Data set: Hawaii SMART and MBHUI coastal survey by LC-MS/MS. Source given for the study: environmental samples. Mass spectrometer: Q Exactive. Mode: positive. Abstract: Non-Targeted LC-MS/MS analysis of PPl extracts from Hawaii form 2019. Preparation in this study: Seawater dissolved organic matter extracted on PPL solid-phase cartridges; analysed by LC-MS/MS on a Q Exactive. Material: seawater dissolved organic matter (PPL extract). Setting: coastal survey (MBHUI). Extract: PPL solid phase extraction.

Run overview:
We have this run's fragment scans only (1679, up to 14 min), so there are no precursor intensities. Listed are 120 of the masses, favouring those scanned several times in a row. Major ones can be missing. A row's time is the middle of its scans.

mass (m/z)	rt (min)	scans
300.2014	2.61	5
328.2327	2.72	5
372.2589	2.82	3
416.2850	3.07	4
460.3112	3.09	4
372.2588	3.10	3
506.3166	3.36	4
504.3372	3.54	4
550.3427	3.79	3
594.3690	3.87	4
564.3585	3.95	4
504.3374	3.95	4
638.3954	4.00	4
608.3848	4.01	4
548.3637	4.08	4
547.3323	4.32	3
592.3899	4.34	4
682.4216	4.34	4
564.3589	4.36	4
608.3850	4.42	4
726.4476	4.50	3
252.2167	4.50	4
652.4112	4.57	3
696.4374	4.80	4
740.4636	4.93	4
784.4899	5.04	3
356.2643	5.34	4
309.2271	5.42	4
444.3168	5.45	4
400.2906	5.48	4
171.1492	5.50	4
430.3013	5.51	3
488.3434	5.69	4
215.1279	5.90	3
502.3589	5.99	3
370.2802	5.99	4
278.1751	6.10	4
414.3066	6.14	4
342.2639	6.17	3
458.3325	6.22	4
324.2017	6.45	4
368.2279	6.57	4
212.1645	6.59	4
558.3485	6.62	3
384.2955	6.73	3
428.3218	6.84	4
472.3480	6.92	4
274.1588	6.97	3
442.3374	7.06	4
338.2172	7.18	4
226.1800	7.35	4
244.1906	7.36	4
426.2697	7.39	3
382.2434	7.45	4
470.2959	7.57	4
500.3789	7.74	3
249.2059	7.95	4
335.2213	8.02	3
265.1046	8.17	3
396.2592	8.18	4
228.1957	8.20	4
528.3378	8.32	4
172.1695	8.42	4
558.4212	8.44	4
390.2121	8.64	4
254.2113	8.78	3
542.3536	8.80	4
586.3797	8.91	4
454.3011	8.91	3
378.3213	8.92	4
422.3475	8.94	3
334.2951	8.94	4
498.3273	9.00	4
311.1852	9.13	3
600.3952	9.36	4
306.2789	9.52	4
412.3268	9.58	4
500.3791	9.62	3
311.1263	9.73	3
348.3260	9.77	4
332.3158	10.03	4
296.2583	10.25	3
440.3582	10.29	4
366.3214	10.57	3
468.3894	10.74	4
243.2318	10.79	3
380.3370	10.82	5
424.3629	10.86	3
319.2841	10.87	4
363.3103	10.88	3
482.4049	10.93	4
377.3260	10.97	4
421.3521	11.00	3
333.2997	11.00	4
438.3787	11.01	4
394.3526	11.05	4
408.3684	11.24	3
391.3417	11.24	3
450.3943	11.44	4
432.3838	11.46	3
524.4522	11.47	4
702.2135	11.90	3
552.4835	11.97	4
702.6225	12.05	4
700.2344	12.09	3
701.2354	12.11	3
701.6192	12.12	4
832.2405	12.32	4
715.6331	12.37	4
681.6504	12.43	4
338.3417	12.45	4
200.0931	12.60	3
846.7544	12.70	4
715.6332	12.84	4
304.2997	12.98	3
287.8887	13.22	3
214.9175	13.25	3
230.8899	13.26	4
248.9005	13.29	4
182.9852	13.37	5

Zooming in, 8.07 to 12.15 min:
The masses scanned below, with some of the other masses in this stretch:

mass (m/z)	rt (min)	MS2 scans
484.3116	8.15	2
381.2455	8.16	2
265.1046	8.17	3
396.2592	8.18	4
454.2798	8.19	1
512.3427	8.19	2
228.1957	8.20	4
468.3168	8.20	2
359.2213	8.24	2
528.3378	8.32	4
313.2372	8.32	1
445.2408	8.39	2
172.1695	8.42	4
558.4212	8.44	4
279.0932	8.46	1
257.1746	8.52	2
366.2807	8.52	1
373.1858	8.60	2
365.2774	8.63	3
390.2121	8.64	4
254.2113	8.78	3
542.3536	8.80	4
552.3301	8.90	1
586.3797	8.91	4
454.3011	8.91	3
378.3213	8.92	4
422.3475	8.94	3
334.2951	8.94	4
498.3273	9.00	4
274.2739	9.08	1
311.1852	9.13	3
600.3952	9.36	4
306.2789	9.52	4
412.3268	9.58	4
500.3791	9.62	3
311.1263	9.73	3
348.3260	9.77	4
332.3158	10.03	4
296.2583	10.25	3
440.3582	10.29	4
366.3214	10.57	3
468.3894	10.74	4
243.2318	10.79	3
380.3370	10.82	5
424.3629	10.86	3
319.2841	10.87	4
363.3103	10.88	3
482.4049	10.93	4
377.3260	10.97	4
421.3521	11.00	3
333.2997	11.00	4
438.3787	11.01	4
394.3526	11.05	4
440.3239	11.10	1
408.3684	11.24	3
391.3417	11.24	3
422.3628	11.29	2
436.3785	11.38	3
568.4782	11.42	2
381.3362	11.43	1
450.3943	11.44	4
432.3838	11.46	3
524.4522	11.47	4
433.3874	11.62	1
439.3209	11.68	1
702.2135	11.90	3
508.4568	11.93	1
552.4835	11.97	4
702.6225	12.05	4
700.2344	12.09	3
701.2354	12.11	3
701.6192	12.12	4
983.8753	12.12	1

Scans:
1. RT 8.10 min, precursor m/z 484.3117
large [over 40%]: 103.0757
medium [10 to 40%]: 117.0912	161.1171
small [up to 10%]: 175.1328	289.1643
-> Likely formula C22H42O10 ([M+NH4]+, ion C22H46NO10+).
Assigned peaks:
175.1328 C9H19O3+
161.1171 C8H17O3+
117.0912 C6H13O2+
103.0757 C5H11O2+

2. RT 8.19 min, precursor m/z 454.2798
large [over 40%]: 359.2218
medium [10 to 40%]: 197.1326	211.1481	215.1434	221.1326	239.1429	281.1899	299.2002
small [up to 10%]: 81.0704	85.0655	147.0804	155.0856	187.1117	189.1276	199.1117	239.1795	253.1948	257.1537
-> Likely formula C24H36O7 ([M+NH4]+, ion C24H40NO7+).

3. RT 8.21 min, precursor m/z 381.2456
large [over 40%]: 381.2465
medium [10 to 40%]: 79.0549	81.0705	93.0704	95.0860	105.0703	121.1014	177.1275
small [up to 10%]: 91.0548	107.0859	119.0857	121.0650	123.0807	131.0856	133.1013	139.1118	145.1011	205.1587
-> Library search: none. Ranked ion formulas (unconfirmed): C22H37O3S+ 0.35. Low-mass fragments fit 139.1118 C9H15O+, 133.1013 C10H13+, 131.0856 C10H11+, 123.0807 C8H11O+, 121.1014 C9H13+, 121.0650 C8H9O+, 119.0857 C9H11+, 107.0859 C8H11+, 105.0703 C8H9+, 95.0860 C7H11+, 93.0704 C7H9+, 91.0548 C7H7+, 81.0705 C6H9+, 79.0549 C6H7+. Possible markers: 91.0548 (benzyl or tropylium).

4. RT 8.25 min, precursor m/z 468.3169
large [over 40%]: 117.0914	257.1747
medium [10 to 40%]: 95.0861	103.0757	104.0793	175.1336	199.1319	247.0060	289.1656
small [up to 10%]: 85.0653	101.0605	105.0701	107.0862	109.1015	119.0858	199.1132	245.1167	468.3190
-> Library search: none. No formula scored well. Low-mass fragments fit 119.0858 C9H11+, 117.0914 C6H13O2+, 109.1015 C8H13+, 107.0862 C8H11+, 105.0701 C8H9+, 103.0757 C5H11O2+, 101.0605 C5H9O2+, 95.0861 C7H11+, 85.0653 C5H9O+.

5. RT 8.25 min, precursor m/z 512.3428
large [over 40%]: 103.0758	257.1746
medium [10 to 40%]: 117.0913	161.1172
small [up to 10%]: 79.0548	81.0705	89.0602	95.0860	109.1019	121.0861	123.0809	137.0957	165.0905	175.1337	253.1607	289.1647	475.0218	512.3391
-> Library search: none. No formula scored well. Low-mass fragments fit 123.0809 C8H11O+, 121.0861 C5H13O3+, 117.0913 C6H13O2+, 109.1019 C8H13+, 103.0758 C5H11O2+, 95.0860 C7H11+, 89.0602 C4H9O2+, 81.0705 C6H9+, 79.0548 C6H7+.

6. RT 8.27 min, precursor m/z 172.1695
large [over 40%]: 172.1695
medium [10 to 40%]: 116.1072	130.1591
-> Likely formula C10H21NO ([M+H]+, ion C10H22NO+). Likely class: Carboxylic acids and derivatives.
Ranked candidates for C10H21NO [M+H]+:
N,N-Dibutylacetamide, CCCCN(CCCC)C(C)=O (39%)
none of these (61%)
Assigned peaks:
172.1695 precursor
130.1591 C8H20N+ loss of C2H2O
116.1072 C6H14NO+ loss of C4H8

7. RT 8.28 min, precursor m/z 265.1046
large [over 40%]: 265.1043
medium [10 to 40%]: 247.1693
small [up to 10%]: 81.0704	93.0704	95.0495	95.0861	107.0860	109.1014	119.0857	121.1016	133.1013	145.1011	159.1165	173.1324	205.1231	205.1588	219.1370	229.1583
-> Tentative composition C12H18NaO5+.
Assigned peaks:
265.1043 precursor
145.1011 C11H13+
133.1013 C10H13+ loss of C2H5NaO5
121.1016 C9H13+ loss of C3H5NaO5
119.0857 C9H11+ loss of C3H7NaO5
109.1014 C8H13+ loss of C4H5NaO5
107.0860 C8H11+ loss of C4H7NaO5
95.0861 C7H11+ loss of C5H7NaO5
95.0495 C6H7O+ loss of C6H11NaO4
93.0704 C7H9+ loss of C5H9NaO5
81.0704 C6H9+ loss of C6H9NaO5

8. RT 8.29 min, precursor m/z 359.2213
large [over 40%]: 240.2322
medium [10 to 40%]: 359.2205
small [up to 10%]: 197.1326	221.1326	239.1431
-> Ion formula C22H31O4+; adduct and structure open. Some main peaks are unassigned, so the spectrum may be mixed.

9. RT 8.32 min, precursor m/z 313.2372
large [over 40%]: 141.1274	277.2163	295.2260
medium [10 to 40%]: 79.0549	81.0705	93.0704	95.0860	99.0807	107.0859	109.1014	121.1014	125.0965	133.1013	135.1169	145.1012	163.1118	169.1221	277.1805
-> Ion formula C18H33O4+; adduct and structure open.
Assigned peaks:
277.2163 C18H29O2+ loss of 2 H2O
169.1221 C10H17O2+ loss of C8H16O2
163.1118 C11H15O+
145.1012 C11H13+
141.1274 C9H17O+ loss of C9H16O3
135.1169 C10H15+ loss of C8H18O4
133.1013 C10H13+
125.0965 C8H13O+ loss of C10H20O3
121.1014 C9H13+ loss of C9H20O4
109.1014 C8H13+
107.0859 C8H11+
99.0807 C6H11O+
95.0860 C7H11+
93.0704 C7H9+
81.0705 C6H9+
79.0549 C6H7+

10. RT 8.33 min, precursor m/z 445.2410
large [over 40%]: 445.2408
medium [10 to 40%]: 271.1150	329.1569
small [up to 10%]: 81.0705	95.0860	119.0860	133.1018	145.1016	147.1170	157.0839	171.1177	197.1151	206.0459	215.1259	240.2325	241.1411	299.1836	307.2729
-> Tentative composition C20H38NaO9+.

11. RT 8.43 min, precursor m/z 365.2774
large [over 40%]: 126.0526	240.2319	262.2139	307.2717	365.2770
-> Ion formula C19H38N2NaO3+; adduct and structure open.

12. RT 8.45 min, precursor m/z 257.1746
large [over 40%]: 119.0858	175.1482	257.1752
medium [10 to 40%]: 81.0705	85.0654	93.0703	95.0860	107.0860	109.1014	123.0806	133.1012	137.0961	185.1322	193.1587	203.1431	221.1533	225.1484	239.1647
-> A weak lead: FA 14:2;O2, C14H24O4, [M+H]+.
Assigned peaks:
257.1752 precursor
239.1647 C14H23O3+ loss of H2O
225.1484 C13H21O3+ loss of CH4O
221.1533 C14H21O2+ loss of 2 H2O
203.1431 C14H19O+ loss of 3 H2O
193.1587 C13H21O+ loss of CH2O2 + H2O
185.1322 C14H17+
175.1482 C13H19+
137.0961 C9H13O+ loss of C5H12O3
133.1012 C10H13+
123.0806 C8H11O+ loss of C6H14O3
119.0858 C9H11+
109.1014 C8H13+ loss of C6H12O4
107.0860 C8H11+ loss of C6H14O4
95.0860 C7H11+ loss of C7H14O4
93.0703 C7H9+ loss of C7H16O4
85.0654 C5H9O+ loss of C9H16O3
81.0705 C6H9+ loss of C8H16O4

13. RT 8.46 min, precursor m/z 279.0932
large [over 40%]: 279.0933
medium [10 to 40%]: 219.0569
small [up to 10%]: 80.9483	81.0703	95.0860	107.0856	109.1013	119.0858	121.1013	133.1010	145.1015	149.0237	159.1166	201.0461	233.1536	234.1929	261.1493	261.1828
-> Tentative composition C18H16OP+.

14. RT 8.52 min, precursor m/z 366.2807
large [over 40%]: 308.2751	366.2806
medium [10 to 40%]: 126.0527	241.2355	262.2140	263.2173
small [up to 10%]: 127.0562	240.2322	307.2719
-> Tentative composition C19H38N2NaO3+. The selected precursor is its M+1 isotope peak.

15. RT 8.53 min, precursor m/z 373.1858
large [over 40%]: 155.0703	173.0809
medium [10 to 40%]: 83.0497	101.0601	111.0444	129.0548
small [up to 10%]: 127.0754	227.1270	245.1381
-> Likely formula C18H28O8 ([M+H]+, ion C18H29O8+).
Ranked candidates for C18H28O8 [M+H]+:
O=C1CCCCC(=O)OCCOC(=O)CCCCC(=O)OCCCCO1 (in silico) (12%)
O=C1CCCCC(=O)OCCCCOC(=O)CCC(=O)OCCCCO1 (in silico) (3%)
none of these (85%)
Assigned peaks:
173.0809 C8H13O4+
155.0703 C8H11O3+
129.0548 C6H9O3+
127.0754 C7H11O2+
111.0444 C6H7O2+
101.0601 C5H9O2+
83.0497 C5H7O+

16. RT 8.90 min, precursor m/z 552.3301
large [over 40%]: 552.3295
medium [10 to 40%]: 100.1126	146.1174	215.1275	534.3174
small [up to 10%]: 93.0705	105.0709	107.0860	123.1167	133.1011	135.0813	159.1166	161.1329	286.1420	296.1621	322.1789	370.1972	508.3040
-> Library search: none. No formula scored well. Low-mass fragments fit 161.1329 C12H17+, 135.0813 C9H11O+, 107.0860 C8H11+, 100.1126 C6H14N+, 93.0705 C7H9+.

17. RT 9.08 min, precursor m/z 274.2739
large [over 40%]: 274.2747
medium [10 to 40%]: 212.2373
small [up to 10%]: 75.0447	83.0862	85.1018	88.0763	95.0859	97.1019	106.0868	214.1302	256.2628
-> Tentatively Lauryldiethanolamine, CCCCCCCCCCCCN(CCO)CCO or a related isomer (C16H35NO2, [M+H]+). Likely class: Organonitrogen compounds.
Assigned peaks:
274.2747 precursor
212.2373 C14H30N+ loss of C2H6O2
106.0868 C4H12NO2+ loss of C12H24
97.1019 C7H13+
95.0859 C7H11+
88.0763 C4H10NO+ loss of C12H26O
85.1018 C6H13+ loss of C10H23NO2
83.0862 C6H11+
75.0447 C3H7O2+ loss of C13H29N

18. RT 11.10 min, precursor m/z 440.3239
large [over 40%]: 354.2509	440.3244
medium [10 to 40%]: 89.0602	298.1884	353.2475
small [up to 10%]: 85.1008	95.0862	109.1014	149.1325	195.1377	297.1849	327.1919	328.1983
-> Tentative composition C29H43O3+. The selected precursor is its M+1 isotope peak.

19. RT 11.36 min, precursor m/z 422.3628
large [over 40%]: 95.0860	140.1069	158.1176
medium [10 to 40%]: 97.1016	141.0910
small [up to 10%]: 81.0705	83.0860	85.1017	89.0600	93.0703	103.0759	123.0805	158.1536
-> Likely formula C26H47NO3 ([M+H]+, ion C26H48NO3+).
Assigned peaks:
158.1536 C9H20NO+
158.1176 C8H16NO2+
141.0910 C8H13O2+
140.1069 C8H14NO+
123.0805 C8H11O+
103.0759 C5H11O2+
97.1016 C7H13+
95.0860 C7H11+
93.0703 C7H9+
85.1017 C6H13+
83.0860 C6H11+
81.0705 C6H9+

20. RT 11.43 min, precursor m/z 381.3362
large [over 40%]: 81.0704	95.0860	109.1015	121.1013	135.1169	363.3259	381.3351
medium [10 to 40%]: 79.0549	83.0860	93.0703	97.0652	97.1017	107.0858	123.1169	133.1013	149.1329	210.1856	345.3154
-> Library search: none. No formula scored well. Mass differences fit H2O to 363.3259, 2 H2O to 345.3154. Low-mass fragments fit 149.1329 C11H17+, 135.1169 C10H15+, 133.1013 C10H13+, 123.1169 C9H15+, 121.1013 C9H13+, 109.1015 C8H13+, 107.0858 C8H11+, 97.1017 C7H13+, 97.0652 C6H9O+, 95.0860 C7H11+, 93.0703 C7H9+, 83.0860 C6H11+, 81.0704 C6H9+, 79.0549 C6H7+.

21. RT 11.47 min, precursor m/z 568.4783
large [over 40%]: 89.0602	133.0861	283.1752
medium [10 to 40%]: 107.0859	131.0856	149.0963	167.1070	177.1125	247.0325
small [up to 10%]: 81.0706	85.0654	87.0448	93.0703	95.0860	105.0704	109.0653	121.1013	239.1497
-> Likely formula C30H62O8 ([M+NH4]+, ion C30H66NO8+).
Ranked candidates for C30H62O8 [M+NH4]+:
CCCCCCCCCCCCCCCCOCCOCCOCCOCCOCCOCCOCCO (10%)
none of these (90%)
Assigned peaks:
283.1752 C12H27O7+
239.1497 C10H23O6+
167.1070 C10H15O2+
149.0963 C10H13O+
131.0856 C10H11+
121.1013 C9H13+
109.0653 C7H9O+
107.0859 C8H11+
105.0704 C8H9+
95.0860 C7H11+
93.0703 C7H9+
87.0448 C4H7O2+
85.0654 C5H9O+
81.0706 C6H9+

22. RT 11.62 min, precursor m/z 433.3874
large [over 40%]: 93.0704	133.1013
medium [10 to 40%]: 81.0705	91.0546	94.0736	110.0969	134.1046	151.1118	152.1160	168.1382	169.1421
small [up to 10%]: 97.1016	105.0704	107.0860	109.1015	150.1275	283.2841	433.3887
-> Tentative composition C28H50NO2+. The selected precursor is its M+1 isotope peak.

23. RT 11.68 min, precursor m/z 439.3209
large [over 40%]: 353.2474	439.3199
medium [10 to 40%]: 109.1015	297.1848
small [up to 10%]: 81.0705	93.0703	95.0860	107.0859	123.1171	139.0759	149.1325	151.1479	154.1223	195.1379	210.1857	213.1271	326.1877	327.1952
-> Ion formula C29H43O3+; adduct and structure open.

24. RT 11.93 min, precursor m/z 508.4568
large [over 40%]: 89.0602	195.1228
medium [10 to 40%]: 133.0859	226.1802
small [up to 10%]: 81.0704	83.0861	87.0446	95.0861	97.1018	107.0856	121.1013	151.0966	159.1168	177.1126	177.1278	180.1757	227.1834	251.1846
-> Tentative composition C28H62NO6+. The call may need more than this one scan.
Ranked candidates for C28H58O6 [M+NH4]+:
CCCCCCCCCCCCCOCC(C)OCC(C)OCC(C)OCC(C)OCC(C)O (in silico) (11%)
none of these (89%)
Assigned peaks:
226.1802 C13H24NO2+
195.1228 C8H19O5+
180.1757 C12H22N+
177.1278 C12H17O+
159.1168 C12H15+
151.0966 C6H15O4+
121.1013 C9H13+
107.0856 C8H11+
97.1018 C7H13+
95.0861 C7H11+
87.0446 C4H7O2+
83.0861 C6H11+
81.0704 C6H9+

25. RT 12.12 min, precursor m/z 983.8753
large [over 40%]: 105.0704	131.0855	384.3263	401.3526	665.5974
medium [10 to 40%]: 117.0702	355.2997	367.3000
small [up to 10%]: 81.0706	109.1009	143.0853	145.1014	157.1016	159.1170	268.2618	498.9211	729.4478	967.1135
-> Tentative composition C62H115N2O6+. This ion alone may not settle the call.
Assigned peaks:
384.3263 C26H42NO+
367.3000 C26H39O+
355.2997 C25H39O+
159.1170 C12H15+
157.1016 C12H13+
145.1014 C11H13+
143.0853 C11H11+
131.0855 C10H11+
117.0702 C9H9+
109.1009 C8H13+
105.0704 C8H9+
81.0706 C6H9+

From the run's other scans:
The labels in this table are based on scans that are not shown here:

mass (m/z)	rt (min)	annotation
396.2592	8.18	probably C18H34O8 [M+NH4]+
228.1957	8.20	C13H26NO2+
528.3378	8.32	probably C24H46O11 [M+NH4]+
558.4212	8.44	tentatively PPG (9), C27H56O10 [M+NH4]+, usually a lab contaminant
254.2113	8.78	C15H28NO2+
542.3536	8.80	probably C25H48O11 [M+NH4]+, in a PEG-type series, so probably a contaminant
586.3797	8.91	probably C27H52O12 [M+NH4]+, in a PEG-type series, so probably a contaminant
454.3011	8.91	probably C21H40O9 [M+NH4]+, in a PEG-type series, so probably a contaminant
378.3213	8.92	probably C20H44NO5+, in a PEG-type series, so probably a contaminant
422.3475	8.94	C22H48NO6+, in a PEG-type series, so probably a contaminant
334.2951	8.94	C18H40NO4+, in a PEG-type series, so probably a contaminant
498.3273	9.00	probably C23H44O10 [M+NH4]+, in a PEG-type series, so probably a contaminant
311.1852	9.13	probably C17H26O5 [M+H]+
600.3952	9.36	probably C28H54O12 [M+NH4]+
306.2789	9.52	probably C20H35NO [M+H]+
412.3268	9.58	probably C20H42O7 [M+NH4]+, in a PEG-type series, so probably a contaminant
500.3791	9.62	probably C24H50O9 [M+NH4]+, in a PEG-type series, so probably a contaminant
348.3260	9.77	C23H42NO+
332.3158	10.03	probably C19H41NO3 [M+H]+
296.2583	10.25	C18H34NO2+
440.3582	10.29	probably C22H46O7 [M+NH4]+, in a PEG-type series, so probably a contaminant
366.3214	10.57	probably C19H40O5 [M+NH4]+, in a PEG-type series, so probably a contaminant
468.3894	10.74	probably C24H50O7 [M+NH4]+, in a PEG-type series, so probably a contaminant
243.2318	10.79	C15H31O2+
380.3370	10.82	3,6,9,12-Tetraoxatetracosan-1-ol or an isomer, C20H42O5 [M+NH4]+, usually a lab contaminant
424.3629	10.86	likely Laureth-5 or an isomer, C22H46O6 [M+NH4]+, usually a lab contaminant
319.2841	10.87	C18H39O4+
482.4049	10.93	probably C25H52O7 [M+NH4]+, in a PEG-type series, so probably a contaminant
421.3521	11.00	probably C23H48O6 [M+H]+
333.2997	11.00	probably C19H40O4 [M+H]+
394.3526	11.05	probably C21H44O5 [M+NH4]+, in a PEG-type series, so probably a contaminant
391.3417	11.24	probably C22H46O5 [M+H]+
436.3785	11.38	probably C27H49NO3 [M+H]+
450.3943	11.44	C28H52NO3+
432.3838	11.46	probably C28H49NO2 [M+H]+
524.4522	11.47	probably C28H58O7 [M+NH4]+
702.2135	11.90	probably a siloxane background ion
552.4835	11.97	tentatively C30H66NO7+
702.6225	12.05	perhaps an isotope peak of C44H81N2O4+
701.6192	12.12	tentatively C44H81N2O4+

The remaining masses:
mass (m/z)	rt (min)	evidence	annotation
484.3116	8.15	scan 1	probably C22H42O10 [M+NH4]+
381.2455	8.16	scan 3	unknown
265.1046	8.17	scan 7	tentatively C12H18NaO5+
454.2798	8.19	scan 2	probably C24H36O7 [M+NH4]+
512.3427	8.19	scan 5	unknown
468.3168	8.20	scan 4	unknown
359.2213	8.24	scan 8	probably C22H31O4+ (the spectrum may be mixed)
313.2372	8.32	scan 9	C18H33O4+
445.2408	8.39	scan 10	tentatively C20H38NaO9+
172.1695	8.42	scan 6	probably C10H21NO [M+H]+
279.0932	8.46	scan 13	tentatively C18H16OP+
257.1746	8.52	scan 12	tentatively FA 14:2;O2, C14H24O4 [M+H]+
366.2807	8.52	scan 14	perhaps an isotope peak of C19H38N2NaO3+
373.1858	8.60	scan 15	probably C18H28O8 [M+H]+
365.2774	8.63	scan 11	probably C19H38N2NaO3+
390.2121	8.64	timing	probably [M+NH4]+ of the molecule that gives 373.1858 (C18H28O8)
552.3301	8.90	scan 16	unknown
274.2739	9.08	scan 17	tentatively Lauryldiethanolamine or an isomer, C16H35NO2 [M+H]+, usually a lab contaminant
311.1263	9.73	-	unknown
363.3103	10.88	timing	probably [M+H]+ of the molecule that gives 380.3370 (3,6,9,12-Tetraoxatetracosan-1-ol or an isomer), usually a lab contaminant
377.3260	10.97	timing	probably [M+H]+ of the molecule that gives 394.3526 (C21H44O5), in a PEG-type series, so probably a contaminant
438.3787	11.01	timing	probably [M+NH4]+ of the molecule that gives 421.3521 (C23H48O6)
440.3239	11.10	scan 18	perhaps an isotope peak of C29H43O3+
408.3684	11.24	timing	probably [M+NH4]+ of the molecule that gives 391.3417 (C22H46O5)
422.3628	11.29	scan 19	probably C26H47NO3 [M+H]+
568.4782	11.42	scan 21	probably C30H62O8 [M+NH4]+
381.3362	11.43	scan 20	unknown
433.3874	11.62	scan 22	perhaps an isotope peak of C28H50NO2+
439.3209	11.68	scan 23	probably C29H43O3+
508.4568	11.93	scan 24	tentatively C28H62NO6+
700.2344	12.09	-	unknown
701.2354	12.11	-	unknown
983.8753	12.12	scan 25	tentatively C62H115N2O6+

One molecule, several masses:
- At 8.60 min, 2 masses probably come from one molecule, C18H28O8: 373.1858 [M+H]+ and 390.2121 [M+NH4]+.
- At 10.82 min, 2 masses probably come from one molecule, 3,6,9,12-Tetraoxatetracosan-1-ol or an isomer (C20H42O5), usually a lab contaminant: 380.3370 [M+NH4]+ and 363.3103 [M+H]+.
- At 11.00 min, 2 masses probably come from one molecule, C23H48O6: 421.3521 [M+H]+ and 438.3787 [M+NH4]+.
- At 11.05 min, 2 masses probably come from one molecule, C21H44O5, in a PEG-type series, so probably a contaminant: 394.3526 [M+NH4]+ and 377.3260 [M+H]+.
- At 11.24 min, 2 masses probably come from one molecule, C22H46O5: 391.3417 [M+H]+ and 408.3684 [M+NH4]+.